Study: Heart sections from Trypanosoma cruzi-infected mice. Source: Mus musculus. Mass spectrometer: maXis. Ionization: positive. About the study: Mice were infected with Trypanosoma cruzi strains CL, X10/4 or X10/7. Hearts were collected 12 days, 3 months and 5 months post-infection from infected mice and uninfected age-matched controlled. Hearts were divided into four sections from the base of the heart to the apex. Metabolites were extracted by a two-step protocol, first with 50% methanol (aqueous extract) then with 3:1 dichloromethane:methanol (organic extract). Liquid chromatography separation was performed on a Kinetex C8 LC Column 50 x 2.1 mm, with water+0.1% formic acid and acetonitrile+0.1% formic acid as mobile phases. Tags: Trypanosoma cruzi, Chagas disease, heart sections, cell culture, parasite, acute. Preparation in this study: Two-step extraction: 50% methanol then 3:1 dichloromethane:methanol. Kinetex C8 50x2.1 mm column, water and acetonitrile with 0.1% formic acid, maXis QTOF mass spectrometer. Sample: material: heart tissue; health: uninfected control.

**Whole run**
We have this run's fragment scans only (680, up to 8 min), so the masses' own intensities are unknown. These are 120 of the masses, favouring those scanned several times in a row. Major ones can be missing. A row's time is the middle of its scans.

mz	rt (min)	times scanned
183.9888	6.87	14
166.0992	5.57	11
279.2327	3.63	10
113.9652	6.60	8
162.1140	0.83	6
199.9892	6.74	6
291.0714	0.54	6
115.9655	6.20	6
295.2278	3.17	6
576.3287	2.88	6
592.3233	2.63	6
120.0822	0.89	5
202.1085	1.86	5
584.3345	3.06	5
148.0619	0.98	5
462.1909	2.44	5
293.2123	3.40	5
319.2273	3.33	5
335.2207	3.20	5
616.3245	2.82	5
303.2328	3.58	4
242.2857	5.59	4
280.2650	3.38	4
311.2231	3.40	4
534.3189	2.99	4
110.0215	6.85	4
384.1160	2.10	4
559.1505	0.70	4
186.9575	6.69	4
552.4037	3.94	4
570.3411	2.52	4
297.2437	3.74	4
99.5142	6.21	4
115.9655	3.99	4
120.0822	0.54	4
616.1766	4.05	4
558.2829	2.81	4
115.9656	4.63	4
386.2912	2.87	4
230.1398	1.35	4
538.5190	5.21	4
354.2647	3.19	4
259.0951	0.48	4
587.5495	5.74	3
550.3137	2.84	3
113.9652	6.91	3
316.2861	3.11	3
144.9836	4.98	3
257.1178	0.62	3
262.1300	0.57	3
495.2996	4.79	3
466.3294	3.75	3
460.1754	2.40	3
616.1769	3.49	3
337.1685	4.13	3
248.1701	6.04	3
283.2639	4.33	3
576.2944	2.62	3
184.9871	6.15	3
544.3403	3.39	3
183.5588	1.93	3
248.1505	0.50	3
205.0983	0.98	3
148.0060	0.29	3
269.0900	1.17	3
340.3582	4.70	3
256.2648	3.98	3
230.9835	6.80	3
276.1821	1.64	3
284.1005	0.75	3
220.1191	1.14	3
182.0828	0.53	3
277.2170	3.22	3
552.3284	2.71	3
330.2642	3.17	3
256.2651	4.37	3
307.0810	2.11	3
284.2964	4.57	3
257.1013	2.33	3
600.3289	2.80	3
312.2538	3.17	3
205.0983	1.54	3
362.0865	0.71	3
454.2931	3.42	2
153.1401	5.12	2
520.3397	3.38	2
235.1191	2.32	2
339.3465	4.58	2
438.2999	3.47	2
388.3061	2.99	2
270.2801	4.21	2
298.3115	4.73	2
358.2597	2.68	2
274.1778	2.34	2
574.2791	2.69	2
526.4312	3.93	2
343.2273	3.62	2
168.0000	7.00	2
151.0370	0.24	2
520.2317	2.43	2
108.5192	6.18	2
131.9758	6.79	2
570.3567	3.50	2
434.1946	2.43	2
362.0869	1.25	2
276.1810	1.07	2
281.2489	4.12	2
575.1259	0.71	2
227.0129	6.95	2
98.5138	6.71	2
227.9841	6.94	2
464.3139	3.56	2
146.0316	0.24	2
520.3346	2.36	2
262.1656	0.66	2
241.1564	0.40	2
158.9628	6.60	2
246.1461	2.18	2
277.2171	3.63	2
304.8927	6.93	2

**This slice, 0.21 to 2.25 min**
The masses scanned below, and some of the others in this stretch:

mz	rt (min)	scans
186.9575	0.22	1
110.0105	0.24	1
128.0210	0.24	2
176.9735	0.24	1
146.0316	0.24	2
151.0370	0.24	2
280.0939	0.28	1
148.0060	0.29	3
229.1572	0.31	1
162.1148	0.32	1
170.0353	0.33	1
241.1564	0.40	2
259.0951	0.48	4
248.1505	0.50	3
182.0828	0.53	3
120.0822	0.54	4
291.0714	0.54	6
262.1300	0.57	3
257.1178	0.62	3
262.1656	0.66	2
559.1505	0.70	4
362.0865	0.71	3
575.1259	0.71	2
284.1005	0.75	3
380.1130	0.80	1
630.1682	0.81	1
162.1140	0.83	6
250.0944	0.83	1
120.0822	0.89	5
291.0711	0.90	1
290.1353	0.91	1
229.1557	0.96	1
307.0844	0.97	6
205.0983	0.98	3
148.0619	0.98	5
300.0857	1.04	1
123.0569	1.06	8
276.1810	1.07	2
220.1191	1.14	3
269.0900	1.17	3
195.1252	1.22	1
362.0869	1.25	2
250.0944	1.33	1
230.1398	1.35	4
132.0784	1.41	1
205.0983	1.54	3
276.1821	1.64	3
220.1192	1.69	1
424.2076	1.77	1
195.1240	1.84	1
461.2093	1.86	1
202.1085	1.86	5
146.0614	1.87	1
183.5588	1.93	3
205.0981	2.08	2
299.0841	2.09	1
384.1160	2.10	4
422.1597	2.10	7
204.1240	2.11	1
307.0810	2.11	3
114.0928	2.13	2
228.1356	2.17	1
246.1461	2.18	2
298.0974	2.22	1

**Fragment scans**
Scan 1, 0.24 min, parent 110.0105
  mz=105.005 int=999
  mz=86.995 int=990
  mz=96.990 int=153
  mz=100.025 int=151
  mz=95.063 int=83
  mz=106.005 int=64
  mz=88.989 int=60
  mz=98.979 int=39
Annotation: Probably not a sample metabolite as such: magnesium adduct ion, MgC3H4NO2+.

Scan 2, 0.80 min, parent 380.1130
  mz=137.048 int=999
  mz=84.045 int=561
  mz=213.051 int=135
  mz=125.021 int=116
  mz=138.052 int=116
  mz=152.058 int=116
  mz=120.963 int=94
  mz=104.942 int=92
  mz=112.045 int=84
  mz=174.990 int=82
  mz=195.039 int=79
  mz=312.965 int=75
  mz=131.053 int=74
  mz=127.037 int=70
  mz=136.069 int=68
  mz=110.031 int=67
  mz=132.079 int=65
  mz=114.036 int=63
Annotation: Candidate ion formulas, none certain: C13H22N3O8S+ 0.14. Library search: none.

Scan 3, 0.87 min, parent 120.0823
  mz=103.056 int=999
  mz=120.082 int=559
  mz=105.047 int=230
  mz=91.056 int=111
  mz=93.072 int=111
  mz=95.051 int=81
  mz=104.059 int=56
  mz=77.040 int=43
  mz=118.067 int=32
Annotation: Best ion formula, uncertain: C8H10N+. A better scan would help confirm this.
Assigned peaks:
120.082 precursor
103.056 C8H7+
93.072 C7H9+
91.056 C7H7+
77.040 C6H5+

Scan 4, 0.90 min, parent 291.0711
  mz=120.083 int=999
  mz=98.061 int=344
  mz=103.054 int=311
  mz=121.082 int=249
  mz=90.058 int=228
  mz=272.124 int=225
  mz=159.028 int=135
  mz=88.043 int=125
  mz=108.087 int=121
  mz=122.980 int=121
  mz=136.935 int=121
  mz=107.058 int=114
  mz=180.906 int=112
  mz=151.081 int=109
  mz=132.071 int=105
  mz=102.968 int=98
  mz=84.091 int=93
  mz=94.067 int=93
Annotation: Best ion formula, uncertain: C10H12N4NaO5+. Another ion of the same compound would help confirm this.
Assigned peaks:
122.980 C2N2NaO3+
120.083 C8H10N+
98.061 C5H8NO+
94.067 C6H8N+

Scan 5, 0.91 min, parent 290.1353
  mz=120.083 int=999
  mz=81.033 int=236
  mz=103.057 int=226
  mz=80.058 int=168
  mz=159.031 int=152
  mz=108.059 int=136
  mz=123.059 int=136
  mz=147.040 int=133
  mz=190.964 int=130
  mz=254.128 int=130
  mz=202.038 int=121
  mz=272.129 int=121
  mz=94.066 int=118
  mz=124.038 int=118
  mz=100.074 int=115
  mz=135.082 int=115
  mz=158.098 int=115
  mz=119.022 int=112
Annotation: Candidate ion formulas, none certain: C11H20N3O6+ 0.09. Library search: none.

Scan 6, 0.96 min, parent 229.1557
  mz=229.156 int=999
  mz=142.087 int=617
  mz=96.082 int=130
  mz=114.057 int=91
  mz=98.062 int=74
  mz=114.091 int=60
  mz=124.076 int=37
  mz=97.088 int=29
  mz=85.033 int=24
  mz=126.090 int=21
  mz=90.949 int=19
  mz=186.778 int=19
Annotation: Tentatively Tmap, CC(C(=O)N1CCCC1C(=O)[O-])[N+](C)(C)C (C11H21N2O3, [M]+).
Assigned peaks:
229.156 precursor
142.087 C7H12NO2+
124.076 C7H10NO+
114.091 C6H12NO+
114.057 C5H8NO2+
98.062 C5H8NO+
96.082 C6H10N+
Possible structures (probability):
Tmap, CC(C(=O)N1CCCC1C(=O)[O-])[N+](C)(C)C as [M]+ 0.66
C[N+](C)(C)CCC(=O)N1CCCC1C(=O)O as [M]+ (in silico) 0.03
none of these 0.31

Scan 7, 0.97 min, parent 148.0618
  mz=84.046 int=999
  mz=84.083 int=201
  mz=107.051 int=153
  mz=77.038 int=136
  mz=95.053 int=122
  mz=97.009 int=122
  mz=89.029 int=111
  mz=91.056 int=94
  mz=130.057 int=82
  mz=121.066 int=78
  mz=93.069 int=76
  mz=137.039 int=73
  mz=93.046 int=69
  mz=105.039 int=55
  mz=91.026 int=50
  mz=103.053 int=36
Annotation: [M+H]+ of C5H9NO4, probably glutamic acid, NC(CCC(=O)O)C(=O)O. A better scan would help confirm this.
Assigned peaks:
84.046 C4H6NO+
Possible structures for C5H9NO4 [M+H]+ (probability):
glutamic acid, NC(CCC(=O)O)C(=O)O 0.87
none of these 0.13

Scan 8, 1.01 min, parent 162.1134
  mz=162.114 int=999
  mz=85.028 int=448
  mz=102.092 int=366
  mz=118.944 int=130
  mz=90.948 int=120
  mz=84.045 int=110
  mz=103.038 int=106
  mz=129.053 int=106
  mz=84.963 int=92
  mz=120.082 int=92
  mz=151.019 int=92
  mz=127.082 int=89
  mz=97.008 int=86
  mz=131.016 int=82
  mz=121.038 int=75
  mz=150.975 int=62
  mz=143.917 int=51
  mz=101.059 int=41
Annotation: Composition C7H16NO3+; not identified further.

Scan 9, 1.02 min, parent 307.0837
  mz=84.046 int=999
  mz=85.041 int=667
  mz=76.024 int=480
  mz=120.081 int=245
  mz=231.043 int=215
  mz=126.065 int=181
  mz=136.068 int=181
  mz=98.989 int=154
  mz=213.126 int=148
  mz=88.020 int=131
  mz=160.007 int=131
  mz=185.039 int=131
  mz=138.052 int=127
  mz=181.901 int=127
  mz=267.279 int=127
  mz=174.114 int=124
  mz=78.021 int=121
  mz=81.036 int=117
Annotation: Fragments with one fitting formula: 85.041 C3H5N2O+, 84.046 C4H6NO+. Often a marker: 84.046 (glutamate or glutamine fragment); isomers are possible. Formula: undetermined. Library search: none.

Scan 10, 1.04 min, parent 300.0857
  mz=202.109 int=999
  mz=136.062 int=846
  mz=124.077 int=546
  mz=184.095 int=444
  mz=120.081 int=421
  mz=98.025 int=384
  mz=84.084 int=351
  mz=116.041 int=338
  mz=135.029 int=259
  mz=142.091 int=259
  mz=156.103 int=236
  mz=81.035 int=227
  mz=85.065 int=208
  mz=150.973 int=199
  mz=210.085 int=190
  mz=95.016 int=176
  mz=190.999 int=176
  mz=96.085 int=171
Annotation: Likely formula C9H18NO8P ([M+H]+, ion C9H19NO8P+).
Assigned peaks:
202.109 C9H16NO4+
190.999 C2H8O8P+
156.103 C8H14NO2+
136.062 C4H10NO4+
135.029 C4H7O5+
124.077 C7H10NO+
120.081 C8H10N+
98.025 C4H4NO2+
85.065 C5H9O+
81.035 C5H5O+
Possible structures for C9H18NO8P [M+H]+ (probability):
Phosphopantothenic acid, CC(C)(COP(=O)(O)O)C(O)C(=O)NCCC(=O)O 0.46
CC(C)(CO)C(O)C(=O)NCCC(=O)OP(=O)(O)O 0.03
none of these 0.51

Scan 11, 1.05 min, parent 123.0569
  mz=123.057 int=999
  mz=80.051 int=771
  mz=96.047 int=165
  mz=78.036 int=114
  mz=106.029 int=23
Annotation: [M+H]+ of C6H6N2O, probably Nicotinamide, NC(=O)c1cccnc1. Likely class: Pyridines and derivatives. A better scan would help confirm this.
Assigned peaks:
123.057 precursor
96.047 C5H6NO+
80.051 C5H6N+
78.036 C5H4N+
Possible structures for C6H6N2O [M+H]+ (probability):
Nicotinamide, NC(=O)c1cccnc1 0.77
none of these 0.23

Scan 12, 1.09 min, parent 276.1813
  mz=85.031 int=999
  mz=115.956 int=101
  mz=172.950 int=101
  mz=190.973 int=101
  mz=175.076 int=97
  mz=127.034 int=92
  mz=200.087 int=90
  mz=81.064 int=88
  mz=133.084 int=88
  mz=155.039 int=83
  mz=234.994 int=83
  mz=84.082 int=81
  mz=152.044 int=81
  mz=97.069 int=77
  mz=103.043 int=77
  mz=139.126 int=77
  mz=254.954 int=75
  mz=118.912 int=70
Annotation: Best ion formula, uncertain: C13H26NO5+.
Assigned peaks:
85.031 C4H5O2+
84.082 C5H10N+

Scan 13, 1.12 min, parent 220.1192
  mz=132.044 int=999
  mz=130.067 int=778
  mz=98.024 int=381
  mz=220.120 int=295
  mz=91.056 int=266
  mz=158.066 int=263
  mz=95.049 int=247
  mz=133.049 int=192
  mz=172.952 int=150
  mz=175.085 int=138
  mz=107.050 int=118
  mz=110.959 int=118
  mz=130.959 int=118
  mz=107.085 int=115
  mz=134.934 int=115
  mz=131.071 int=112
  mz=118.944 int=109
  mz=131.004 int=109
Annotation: Tentatively pantothenic acid, CC(C)(CO)C(O)C(=O)NCCC(=O)O (C9H17NO5, [M+H]+). A better scan would help confirm this.
Assigned peaks:
220.120 precursor
132.044 C8H6NO+
130.067 C9H8N+
107.085 C8H11+
107.050 C7H7O+
98.024 C4H4NO2+
95.049 C6H7O+
91.056 C7H7+
Possible structures for C9H17NO5 [M+H]+ (probability):
pantothenic acid, CC(C)(CO)C(O)C(=O)NCCC(=O)O 0.52
Hyacinthacine c4, CC1C(O)C(O)C2C(O)C(O)C(CO)N12 0.03
none of these 0.45

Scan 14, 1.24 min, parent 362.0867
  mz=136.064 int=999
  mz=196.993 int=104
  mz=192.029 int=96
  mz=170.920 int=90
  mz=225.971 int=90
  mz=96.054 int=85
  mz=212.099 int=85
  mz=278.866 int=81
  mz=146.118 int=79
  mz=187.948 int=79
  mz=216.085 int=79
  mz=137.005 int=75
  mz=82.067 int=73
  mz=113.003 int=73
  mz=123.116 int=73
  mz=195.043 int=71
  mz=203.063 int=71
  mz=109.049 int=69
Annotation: Best ion formula, uncertain: C11H17N5O7P+. A better scan would help confirm this.
Assigned peaks:
109.049 C3H9O4+
82.067 C5H8N+
Possible structures for C11H16N5O7P [M+H]+ (probability):
2'-O-methyladenosine 5'-monophosphate, COC1C(O)C(COP(=O)(O)O)OC1n1cnc2c(N)ncnc21 0.10
COP(=O)(O)OCC1OC(n2cnc3c(N)ncnc32)C(O)C1O 0.10
COC1C(COP(=O)(O)O)OC(n2cnc3c(N)ncnc32)C1O 0.06
none of these 0.74

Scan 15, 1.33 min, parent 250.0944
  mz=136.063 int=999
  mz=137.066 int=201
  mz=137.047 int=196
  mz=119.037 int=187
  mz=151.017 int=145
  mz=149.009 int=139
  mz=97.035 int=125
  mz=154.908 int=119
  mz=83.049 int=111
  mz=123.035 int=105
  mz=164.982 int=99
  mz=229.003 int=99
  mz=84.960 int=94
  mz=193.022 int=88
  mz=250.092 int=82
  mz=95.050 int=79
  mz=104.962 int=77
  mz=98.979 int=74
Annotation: Best ion formula, uncertain: C10H12N5O3+. Likely class: Imidazopyrimidines.
Assigned peaks:
137.047 C5H5N4O+
136.063 C5H6N5+
119.037 C5H3N4+
95.050 C6H7O+
83.049 C5H7O+

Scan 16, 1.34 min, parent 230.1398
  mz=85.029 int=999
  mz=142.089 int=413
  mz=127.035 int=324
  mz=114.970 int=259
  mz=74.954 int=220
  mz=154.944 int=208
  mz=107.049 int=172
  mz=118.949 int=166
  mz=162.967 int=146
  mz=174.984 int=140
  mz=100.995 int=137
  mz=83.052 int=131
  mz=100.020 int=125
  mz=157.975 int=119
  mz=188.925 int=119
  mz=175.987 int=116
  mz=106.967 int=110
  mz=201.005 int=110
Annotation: Best ion formula, uncertain: C11H20NO4+. Some main peaks are unassigned, so the spectrum may be mixed.

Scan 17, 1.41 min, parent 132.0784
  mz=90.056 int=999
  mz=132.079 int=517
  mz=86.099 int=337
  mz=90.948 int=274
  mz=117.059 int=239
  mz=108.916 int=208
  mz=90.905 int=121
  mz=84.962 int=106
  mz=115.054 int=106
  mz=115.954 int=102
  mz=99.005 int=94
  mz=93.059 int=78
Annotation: Composition C4H10N3O2+; not identified further. A better scan would help confirm this.

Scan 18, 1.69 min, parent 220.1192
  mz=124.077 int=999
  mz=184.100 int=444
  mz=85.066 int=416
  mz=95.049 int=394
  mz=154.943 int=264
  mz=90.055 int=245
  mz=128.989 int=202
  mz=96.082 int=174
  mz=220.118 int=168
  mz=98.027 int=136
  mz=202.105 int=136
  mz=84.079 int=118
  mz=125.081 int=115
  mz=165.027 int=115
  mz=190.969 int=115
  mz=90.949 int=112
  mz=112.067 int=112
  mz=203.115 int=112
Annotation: Tentatively pantothenic acid, CC(C)(CO)C(O)C(=O)NCCC(=O)O (C9H17NO5, [M+H]+).
Assigned peaks:
220.118 precursor
184.100 C9H14NO3+
124.077 C7H10NO+
96.082 C6H10N+
95.049 C6H7O+
90.055 C3H8NO2+
85.066 C5H9O+
Possible structures for C9H17NO5 [M+H]+ (probability):
pantothenic acid, CC(C)(CO)C(O)C(=O)NCCC(=O)O 0.56
Hyacinthacine c4, CC1C(O)C(O)C2C(O)C(O)C(CO)N12 0.07
none of these 0.37

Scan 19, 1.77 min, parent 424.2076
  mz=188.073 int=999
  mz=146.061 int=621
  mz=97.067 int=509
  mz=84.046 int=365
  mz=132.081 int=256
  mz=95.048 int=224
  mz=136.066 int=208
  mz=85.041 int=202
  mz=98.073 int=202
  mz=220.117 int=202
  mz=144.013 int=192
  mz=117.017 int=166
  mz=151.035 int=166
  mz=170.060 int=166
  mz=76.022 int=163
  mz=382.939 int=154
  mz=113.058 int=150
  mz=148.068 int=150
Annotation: Fragments with one fitting formula: 97.067 C6H9O+, 85.041 C3H5N2O+, 84.046 C4H6NO+. Often a marker: 84.046 (glutamate or glutamine fragment); isomers are possible. Candidate ion formulas, none certain: C24H30N3O2S+ 0.15. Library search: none.

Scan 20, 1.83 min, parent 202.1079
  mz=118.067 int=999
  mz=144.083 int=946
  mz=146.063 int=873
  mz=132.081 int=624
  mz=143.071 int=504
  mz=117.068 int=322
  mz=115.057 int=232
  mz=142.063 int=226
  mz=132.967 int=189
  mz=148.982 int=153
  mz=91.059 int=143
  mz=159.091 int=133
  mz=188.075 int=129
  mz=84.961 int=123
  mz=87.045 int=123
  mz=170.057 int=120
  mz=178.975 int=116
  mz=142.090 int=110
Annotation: Best ion formula, uncertain: C9H16NO4+. Another ion of the same compound would help confirm this. Some main peaks are unassigned, so the spectrum may be mixed.

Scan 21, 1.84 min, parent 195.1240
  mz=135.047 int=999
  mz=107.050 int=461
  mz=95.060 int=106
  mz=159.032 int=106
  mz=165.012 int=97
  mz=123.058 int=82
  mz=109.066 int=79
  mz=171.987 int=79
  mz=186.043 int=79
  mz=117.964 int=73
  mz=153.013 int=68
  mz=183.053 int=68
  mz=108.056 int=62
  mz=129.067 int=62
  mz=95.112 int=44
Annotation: Best ion formula, uncertain: C9H15N4O+. Possibly formed in the source. Some main peaks are unassigned, so the spectrum may be mixed.

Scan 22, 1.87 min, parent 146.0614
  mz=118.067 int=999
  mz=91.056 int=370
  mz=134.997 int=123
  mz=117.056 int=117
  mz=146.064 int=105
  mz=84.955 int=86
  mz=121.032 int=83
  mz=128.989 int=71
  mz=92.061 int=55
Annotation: Best ion formula, uncertain: C9H8NO+. A better scan would help confirm this.
Assigned peaks:
118.067 C8H8N+
91.056 C7H7+

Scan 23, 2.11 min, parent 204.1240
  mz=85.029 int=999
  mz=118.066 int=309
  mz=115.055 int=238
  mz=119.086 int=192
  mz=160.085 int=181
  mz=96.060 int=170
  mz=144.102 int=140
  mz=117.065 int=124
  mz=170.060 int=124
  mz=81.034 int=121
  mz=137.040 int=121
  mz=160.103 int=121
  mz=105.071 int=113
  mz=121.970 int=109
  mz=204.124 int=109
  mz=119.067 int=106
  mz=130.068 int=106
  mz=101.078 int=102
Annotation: Best ion formula, uncertain: C9H18NO4+.
Assigned peaks:
204.124 precursor
144.102 C7H14NO2+
118.066 C8H8N+
115.055 C9H7+
105.071 C8H9+
85.029 C4H5O2+
81.034 C5H5O+

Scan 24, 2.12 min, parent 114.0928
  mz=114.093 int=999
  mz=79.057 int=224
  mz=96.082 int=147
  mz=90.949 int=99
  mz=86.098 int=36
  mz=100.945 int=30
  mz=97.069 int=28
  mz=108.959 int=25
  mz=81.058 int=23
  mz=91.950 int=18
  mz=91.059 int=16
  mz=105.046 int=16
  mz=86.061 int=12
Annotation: Composition C6H12NO+; not identified further. A better scan would help confirm this.

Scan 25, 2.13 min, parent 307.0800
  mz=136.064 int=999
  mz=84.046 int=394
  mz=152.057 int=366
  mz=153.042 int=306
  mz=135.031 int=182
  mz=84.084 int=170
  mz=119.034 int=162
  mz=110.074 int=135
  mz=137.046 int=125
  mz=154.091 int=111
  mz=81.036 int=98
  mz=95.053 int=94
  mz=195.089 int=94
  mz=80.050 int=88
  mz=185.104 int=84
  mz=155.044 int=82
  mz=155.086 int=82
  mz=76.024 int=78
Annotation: Fragments with one fitting formula: 84.046 C4H6NO+, 81.036 C5H5O+. Often a marker: 84.046 (glutamate or glutamine fragment); isomers are possible. Formula: undetermined. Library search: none.

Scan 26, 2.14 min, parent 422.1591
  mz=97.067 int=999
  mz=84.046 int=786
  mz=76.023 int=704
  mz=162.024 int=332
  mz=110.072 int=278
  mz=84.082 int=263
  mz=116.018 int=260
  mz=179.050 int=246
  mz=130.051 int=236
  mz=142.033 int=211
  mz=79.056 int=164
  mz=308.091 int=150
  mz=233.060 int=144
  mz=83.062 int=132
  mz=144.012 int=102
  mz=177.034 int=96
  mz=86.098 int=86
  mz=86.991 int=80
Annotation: Likely formula C16H27N3O8S ([M+H]+, ion C16H28N3O8S+). Likely class: Carboxylic acids and derivatives.
Assigned peaks:
233.060 C8H13N2O4S+
162.024 C5H8NO3S+
144.012 C5H6NO2S+
142.033 C6H8NOS+
130.051 C5H8NO3+
116.018 C4H6NOS+
110.072 C5H8N3+
97.067 C6H9O+
86.991 C3H3OS+
86.098 C5H12N+
84.082 C5H10N+
84.046 C4H6NO+
83.062 C4H7N2+
79.056 C6H7+
76.023 C2H6NS+

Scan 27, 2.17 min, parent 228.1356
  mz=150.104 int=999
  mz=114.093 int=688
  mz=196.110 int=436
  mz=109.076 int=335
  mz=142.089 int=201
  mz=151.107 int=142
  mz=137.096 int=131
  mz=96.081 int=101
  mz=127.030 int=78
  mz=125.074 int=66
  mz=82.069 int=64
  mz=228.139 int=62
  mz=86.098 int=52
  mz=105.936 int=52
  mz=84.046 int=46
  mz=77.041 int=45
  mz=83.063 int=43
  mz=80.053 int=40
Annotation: Best ion formula, uncertain: C10H18N3O3+.
Assigned peaks:
196.110 C9H14N3O2+
150.104 C8H12N3+
142.089 C7H12NO2+
137.096 C9H13O+
114.093 C6H12NO+
109.076 C6H9N2+
96.081 C6H10N+
86.098 C5H12N+
84.046 C4H6NO+

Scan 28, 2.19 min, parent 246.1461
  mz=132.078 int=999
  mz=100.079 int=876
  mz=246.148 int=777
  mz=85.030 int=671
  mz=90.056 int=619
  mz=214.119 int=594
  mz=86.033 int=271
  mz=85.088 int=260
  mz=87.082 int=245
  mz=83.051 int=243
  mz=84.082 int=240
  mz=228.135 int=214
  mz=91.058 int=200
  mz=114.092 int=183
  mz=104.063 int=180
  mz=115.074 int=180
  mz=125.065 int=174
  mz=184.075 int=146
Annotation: Precursor loses H2O to 228.135. Fragments with one fitting formula: 90.056 C3H8NO2+, 85.030 C4H5O2+, 84.082 C5H10N+. Often a marker: 84.082 (lysine or pipecolate immonium); isomers are possible. Formula: undetermined. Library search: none.

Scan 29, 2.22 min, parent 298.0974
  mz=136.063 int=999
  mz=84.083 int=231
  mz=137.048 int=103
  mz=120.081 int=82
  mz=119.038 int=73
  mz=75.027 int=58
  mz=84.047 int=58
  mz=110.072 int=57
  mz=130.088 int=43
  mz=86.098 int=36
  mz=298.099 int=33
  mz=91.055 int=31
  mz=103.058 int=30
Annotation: [M+H]+ of C11H15N5O3S, probably 5'-methylthioadenosine, CSCC1OC(n2cnc3c(N)ncnc32)C(O)C1O.
Assigned peaks:
298.099 precursor
137.048 C5H5N4O+
136.063 C5H6N5+ protonated adenine
130.088 C6H12NO2+
120.081 C8H10N+
110.072 C5H8N3+
84.083 C5H10N+
84.047 C4H6NO+
75.027 C3H7S+
Possible structures for C11H15N5O3S [M+H]+ (probability):
5'-methylthioadenosine, CSCC1OC(n2cnc3c(N)ncnc32)C(O)C1O 0.80
none of these 0.20

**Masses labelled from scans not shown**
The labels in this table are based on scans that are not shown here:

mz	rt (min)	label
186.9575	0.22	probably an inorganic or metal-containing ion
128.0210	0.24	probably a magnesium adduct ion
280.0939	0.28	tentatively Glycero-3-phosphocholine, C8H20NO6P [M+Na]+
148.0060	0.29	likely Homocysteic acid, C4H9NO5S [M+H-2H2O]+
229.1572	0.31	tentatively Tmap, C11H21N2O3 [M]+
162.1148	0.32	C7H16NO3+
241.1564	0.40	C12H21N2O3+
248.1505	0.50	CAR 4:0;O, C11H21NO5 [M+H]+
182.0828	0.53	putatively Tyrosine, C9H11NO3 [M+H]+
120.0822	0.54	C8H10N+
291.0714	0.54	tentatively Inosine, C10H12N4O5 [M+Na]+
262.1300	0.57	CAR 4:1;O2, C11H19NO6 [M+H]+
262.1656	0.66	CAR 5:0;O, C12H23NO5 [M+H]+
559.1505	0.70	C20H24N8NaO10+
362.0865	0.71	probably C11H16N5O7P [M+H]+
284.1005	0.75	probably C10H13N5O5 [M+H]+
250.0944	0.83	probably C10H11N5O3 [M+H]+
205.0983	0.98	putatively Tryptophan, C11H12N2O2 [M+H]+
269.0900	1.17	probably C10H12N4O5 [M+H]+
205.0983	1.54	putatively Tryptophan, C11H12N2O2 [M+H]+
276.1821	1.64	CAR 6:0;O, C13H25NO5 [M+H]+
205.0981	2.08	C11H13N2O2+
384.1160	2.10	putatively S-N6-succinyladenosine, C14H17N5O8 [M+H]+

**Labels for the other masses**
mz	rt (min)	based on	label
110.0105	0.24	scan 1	probably a magnesium adduct ion
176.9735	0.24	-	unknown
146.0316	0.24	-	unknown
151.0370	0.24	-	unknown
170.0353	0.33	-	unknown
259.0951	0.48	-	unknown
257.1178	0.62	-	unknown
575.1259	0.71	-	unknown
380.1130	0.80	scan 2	unknown
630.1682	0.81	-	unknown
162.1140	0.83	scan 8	probably C7H16NO3+
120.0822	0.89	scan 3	tentatively C8H10N+
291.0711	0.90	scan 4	tentatively C10H12N4NaO5+
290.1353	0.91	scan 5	unknown
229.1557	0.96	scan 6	tentatively Tmap, C11H21N2O3 [M]+
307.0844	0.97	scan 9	unknown
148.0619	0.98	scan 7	likely glutamic acid, C5H9NO4 [M+H]+
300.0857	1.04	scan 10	probably C9H18NO8P [M+H]+
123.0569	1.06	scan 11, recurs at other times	likely Nicotinamide, C6H6N2O [M+H]+ (perhaps background, or a peak's tail)
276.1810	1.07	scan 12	tentatively C13H26NO5+
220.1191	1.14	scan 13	tentatively pantothenic acid, C9H17NO5 [M+H]+
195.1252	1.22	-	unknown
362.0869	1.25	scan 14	tentatively C11H17N5O7P+
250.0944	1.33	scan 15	tentatively C10H12N5O3+
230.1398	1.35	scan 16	tentatively C11H20NO4+ (the spectrum may be mixed)
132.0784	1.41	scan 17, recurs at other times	probably C4H10N3O2+ (perhaps background, or a peak's tail)
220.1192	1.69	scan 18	tentatively pantothenic acid, C9H17NO5 [M+H]+
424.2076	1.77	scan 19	unknown
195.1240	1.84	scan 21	tentatively C9H15N4O+ (the spectrum may be mixed)
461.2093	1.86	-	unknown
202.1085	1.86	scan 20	tentatively C9H16NO4+ (the spectrum may be mixed)
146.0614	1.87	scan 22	tentatively C9H8NO+
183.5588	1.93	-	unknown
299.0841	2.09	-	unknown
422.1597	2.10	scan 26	probably C16H27N3O8S [M+H]+
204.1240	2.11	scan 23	tentatively C9H18NO4+
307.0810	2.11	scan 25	unknown
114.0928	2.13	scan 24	probably C6H12NO+
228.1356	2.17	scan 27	tentatively C10H18N3O3+
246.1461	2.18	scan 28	unknown
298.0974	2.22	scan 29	likely 5'-methylthioadenosine, C11H15N5O3S [M+H]+